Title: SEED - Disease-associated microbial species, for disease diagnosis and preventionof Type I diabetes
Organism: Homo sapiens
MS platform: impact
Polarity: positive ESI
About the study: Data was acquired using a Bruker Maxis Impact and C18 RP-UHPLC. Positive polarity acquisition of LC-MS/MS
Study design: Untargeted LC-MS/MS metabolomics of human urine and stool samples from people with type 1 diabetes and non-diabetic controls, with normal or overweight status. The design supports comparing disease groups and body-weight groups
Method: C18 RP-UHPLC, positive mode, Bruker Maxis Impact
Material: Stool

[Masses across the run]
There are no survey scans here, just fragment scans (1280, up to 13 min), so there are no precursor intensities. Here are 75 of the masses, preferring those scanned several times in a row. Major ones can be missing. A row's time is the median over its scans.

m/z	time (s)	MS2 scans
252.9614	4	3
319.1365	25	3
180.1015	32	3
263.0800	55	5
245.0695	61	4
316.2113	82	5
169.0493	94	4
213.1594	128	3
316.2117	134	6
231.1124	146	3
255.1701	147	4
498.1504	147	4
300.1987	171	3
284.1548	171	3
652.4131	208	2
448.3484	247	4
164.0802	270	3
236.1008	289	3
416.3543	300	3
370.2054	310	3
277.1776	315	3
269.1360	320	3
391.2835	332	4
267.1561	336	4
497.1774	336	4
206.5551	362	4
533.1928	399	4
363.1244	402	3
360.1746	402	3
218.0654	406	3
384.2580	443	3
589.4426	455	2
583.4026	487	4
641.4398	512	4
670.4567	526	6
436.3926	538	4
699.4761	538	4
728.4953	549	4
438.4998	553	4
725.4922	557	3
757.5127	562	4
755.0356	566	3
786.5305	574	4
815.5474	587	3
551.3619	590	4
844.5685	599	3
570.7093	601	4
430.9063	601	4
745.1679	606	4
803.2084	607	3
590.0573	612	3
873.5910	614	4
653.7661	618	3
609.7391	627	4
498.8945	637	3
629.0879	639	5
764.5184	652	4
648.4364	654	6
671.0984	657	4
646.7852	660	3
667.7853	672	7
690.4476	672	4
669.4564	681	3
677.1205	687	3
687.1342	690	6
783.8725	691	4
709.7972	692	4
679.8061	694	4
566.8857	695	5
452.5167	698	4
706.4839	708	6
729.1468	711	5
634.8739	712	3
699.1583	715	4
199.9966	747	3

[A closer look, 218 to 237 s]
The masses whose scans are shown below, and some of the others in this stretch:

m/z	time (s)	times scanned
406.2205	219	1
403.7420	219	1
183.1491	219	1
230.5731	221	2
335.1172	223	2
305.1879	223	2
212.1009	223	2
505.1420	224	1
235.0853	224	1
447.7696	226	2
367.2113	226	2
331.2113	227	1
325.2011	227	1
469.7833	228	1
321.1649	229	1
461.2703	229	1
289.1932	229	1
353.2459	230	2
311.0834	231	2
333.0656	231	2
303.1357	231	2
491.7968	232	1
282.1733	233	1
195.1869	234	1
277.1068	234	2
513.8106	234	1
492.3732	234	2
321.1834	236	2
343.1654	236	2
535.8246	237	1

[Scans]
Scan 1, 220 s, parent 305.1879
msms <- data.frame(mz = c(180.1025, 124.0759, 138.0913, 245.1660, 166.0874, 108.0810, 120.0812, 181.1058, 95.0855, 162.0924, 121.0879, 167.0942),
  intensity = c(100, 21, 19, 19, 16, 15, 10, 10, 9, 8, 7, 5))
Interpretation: The ion is C17H25N2O3+. Estimated probability 0.98.
Peaks:
95.0855 C7H11+
108.0810 C7H10N+
120.0812 C8H10N+
124.0759 C7H10NO+
138.0913 C8H12NO+
162.0924 C10H12NO+
166.0874 C9H12NO2+
180.1025 C10H14NO2+
245.1660 C15H21N2O+

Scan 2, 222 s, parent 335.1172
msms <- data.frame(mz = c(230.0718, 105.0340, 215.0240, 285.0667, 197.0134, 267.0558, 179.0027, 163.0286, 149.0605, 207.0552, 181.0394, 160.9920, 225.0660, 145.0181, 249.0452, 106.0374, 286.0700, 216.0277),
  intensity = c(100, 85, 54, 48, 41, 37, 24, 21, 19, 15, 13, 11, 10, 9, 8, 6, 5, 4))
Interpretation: Candidate ion formulas, none certain: C15H19N4O3S+, score 0.43. Mass differences fit C5H8 to 267.0558.

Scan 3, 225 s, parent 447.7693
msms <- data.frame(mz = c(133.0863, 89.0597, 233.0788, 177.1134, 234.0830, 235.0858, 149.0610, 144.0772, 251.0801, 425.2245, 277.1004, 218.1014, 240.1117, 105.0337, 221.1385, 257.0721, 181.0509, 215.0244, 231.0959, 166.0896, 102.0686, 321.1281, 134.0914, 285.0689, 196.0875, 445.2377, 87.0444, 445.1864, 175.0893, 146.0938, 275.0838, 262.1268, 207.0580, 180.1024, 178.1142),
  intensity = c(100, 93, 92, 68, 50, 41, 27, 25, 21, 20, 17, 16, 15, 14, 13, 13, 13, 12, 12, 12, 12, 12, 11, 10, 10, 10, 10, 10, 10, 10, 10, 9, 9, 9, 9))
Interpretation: Fragments with one fitting formula: 89.0597 C4H9O2+, 87.0444 C4H7O2+.

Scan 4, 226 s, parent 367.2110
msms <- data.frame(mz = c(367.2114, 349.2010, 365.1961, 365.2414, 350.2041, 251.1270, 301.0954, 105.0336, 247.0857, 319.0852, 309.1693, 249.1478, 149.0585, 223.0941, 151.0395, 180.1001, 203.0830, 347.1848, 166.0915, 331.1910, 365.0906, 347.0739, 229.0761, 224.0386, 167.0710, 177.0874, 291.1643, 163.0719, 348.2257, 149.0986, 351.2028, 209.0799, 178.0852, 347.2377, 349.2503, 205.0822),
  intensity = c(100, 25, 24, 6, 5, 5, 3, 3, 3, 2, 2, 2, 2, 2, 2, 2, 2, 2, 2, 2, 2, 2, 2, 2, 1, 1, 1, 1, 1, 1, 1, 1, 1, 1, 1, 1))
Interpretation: Best ion formula, uncertain: C18H32NaO6+.

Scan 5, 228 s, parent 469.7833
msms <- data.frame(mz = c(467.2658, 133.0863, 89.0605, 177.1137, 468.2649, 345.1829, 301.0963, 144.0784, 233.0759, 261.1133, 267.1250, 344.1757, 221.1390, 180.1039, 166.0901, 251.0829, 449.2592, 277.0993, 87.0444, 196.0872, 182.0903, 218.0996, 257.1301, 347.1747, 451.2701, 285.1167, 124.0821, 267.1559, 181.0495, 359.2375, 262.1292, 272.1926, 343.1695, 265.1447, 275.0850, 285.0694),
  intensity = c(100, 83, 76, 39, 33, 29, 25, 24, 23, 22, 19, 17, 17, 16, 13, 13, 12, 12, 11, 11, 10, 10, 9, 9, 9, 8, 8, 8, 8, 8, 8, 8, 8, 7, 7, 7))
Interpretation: Fragments with one fitting formula: 89.0605 C4H9O2+, 87.0444 C4H7O2+.

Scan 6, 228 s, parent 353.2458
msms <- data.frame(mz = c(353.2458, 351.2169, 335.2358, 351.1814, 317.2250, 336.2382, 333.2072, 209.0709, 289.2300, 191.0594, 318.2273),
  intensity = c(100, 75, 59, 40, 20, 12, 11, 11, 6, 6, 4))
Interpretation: Likely formula C19H32N2O4 ([M+H]+, ion C19H33N2O4+).

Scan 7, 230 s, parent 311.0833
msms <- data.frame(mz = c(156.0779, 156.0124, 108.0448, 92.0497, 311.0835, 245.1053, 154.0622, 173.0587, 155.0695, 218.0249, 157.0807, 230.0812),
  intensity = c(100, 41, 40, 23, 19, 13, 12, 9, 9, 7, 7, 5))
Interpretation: Likely Sulfadimethoxine, COc1cc(NS(=O)(=O)c2ccc(N)cc2)nc(OC)n1 (C12H14N4O4S, [M+H]+). Estimated probability 0.79. Likely class: Benzene and substituted derivatives.
Ranked candidates for C12H14N4O4S [M+H]+:
Sulfadimethoxine, COc1cc(NS(=O)(=O)c2ccc(N)cc2)nc(OC)n1 (79%)
sulphamoprine, COc1cc(OC)nc(NS(=O)(=O)c2ccc(N)cc2)n1 (9%)
Sulfadoxine, COc1ncnc(NS(=O)(=O)c2ccc(N)cc2)c1OC (5%)
not listed (7%)
Peaks:
92.0497 C6H6N+
108.0448 C6H6NO+
155.0695 C8H11O3+
156.0124 C6H6NO2S+
245.1053 C12H13N4O2+

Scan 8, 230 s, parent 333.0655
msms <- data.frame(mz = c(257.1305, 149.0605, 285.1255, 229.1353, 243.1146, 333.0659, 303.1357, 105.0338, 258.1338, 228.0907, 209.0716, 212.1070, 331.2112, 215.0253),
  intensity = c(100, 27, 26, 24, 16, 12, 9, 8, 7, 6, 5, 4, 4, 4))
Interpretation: Comes out with scan 7, and the two masses fit one molecule, C12H14N4O4S, as [M+H]+ there and [M+Na]+ here. The ion is then C12H14N4NaO4S+.

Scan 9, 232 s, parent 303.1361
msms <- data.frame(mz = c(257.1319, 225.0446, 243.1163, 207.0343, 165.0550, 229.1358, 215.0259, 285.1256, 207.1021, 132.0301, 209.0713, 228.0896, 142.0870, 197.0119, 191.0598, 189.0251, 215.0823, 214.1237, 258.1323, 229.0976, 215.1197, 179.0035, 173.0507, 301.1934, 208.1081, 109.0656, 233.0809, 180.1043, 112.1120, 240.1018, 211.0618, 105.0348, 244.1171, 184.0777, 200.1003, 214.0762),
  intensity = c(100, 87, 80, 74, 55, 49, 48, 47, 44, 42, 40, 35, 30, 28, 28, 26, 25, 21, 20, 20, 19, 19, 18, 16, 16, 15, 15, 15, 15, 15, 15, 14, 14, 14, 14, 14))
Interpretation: The ion is C16H19N2O4+. A better scan would help confirm this.

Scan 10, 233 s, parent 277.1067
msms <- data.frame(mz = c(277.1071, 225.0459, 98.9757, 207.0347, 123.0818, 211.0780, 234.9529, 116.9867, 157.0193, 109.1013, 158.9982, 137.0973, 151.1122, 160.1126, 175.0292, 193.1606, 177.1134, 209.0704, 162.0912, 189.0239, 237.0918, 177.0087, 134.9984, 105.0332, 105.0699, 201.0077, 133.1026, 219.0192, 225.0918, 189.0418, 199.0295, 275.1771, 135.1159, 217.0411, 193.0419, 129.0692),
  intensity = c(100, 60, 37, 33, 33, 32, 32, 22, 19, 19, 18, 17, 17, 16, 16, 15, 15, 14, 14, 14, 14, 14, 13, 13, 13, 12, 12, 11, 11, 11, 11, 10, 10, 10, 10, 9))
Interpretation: Reads as inorganic or metal-containing ion. A better scan would help confirm this. Estimated probability 0.69.

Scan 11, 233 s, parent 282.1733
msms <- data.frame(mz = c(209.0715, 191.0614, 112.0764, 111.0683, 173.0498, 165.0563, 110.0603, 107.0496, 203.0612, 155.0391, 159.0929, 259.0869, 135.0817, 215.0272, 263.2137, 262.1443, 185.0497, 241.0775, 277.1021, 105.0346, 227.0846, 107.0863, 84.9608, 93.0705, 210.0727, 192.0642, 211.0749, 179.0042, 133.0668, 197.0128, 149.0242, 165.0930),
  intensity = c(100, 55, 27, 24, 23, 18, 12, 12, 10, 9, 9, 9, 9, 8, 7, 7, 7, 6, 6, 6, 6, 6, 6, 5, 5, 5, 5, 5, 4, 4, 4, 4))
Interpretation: Candidate ion formulas, none certain: C12H28NO4S+, score 0.34. Fragments with one fitting formula: 107.0863 C8H11+.

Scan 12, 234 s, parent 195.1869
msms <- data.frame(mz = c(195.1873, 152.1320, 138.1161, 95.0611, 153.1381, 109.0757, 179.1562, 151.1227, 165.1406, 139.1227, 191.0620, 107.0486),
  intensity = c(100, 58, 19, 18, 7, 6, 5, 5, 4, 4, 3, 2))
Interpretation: The ion is C12H23N2+. Estimated probability 0.98.
Peaks:
95.0611 C5H7N2+
109.0757 C6H9N2+
139.1227 C8H15N2+
151.1227 C9H15N2+

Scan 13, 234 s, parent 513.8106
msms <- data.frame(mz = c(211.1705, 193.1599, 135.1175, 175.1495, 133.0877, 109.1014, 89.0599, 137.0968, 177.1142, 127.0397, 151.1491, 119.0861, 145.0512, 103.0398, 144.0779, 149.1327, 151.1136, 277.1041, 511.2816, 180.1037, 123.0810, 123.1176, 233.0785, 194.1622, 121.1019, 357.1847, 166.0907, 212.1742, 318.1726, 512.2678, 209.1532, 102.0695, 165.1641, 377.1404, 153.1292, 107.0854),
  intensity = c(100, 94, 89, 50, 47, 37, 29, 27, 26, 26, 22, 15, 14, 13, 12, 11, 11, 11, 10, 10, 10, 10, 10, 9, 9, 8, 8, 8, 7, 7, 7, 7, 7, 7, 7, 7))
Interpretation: Fragments with one fitting formula: 165.1641 C12H21+, 151.1491 C11H19+, 149.1327 C11H17+, 135.1175 C10H15+, 123.1176 C9H15+, 121.1019 C9H13+, 109.1014 C8H13+, 89.0599 C4H9O2+.

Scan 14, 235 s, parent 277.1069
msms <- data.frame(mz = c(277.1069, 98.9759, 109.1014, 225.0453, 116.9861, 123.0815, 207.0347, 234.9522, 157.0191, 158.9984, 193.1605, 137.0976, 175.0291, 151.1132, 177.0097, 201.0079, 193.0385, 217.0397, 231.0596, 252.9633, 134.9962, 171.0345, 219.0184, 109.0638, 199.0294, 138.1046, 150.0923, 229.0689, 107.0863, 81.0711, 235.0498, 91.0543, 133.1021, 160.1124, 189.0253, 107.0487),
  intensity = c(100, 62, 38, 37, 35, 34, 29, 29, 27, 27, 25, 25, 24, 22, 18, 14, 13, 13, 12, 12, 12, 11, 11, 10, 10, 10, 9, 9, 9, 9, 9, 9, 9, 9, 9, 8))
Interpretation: Reads as inorganic or metal-containing ion. A better scan would help confirm this. Estimated probability 0.66.

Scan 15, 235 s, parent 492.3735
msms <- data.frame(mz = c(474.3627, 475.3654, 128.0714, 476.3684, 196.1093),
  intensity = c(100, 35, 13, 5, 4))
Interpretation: Likely formula C29H49NO5 ([M+H]+, ion C29H50NO5+).

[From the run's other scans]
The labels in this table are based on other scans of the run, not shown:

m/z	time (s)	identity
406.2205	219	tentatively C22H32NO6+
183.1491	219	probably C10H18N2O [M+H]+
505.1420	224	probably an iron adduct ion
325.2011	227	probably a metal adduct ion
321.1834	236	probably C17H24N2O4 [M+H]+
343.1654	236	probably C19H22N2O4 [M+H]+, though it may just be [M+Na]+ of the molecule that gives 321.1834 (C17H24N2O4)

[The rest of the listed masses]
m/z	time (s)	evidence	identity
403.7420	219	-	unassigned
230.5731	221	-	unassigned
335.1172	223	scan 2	unassigned
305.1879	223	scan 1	C17H25N2O3+
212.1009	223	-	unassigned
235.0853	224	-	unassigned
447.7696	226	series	probably an ethoxylated polymer, in a series with steps of C2H4O
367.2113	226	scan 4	tentatively C18H32NaO6+
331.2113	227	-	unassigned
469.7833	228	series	probably an ethoxylated polymer, in a series with steps of C2H4O
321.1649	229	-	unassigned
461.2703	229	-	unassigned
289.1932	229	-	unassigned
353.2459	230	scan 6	probably C19H32N2O4 [M+H]+
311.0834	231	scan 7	likely Sulfadimethoxine, C12H14N4O4S [M+H]+, often an added standard
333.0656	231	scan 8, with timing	probably [M+Na]+ of the molecule that gives 311.0834 (likely Sulfadimethoxine), often an added standard
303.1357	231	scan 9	probably C16H19N2O4+
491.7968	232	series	probably an ethoxylated polymer, in a series with steps of C2H4O
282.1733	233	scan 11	unassigned
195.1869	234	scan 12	C12H23N2+
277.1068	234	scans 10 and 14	probably an inorganic or metal-containing ion
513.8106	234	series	probably an ethoxylated polymer, in a series with steps of C2H4O
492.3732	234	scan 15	probably C29H49NO5 [M+H]+
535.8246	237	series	probably an ethoxylated polymer, in a series with steps of C2H4O

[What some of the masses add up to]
- At 231 s, 2 masses probably come from one molecule, likely Sulfadimethoxine (C12H14N4O4S), often an added standard: 311.0834 [M+H]+ and 333.0656 [M+Na]+.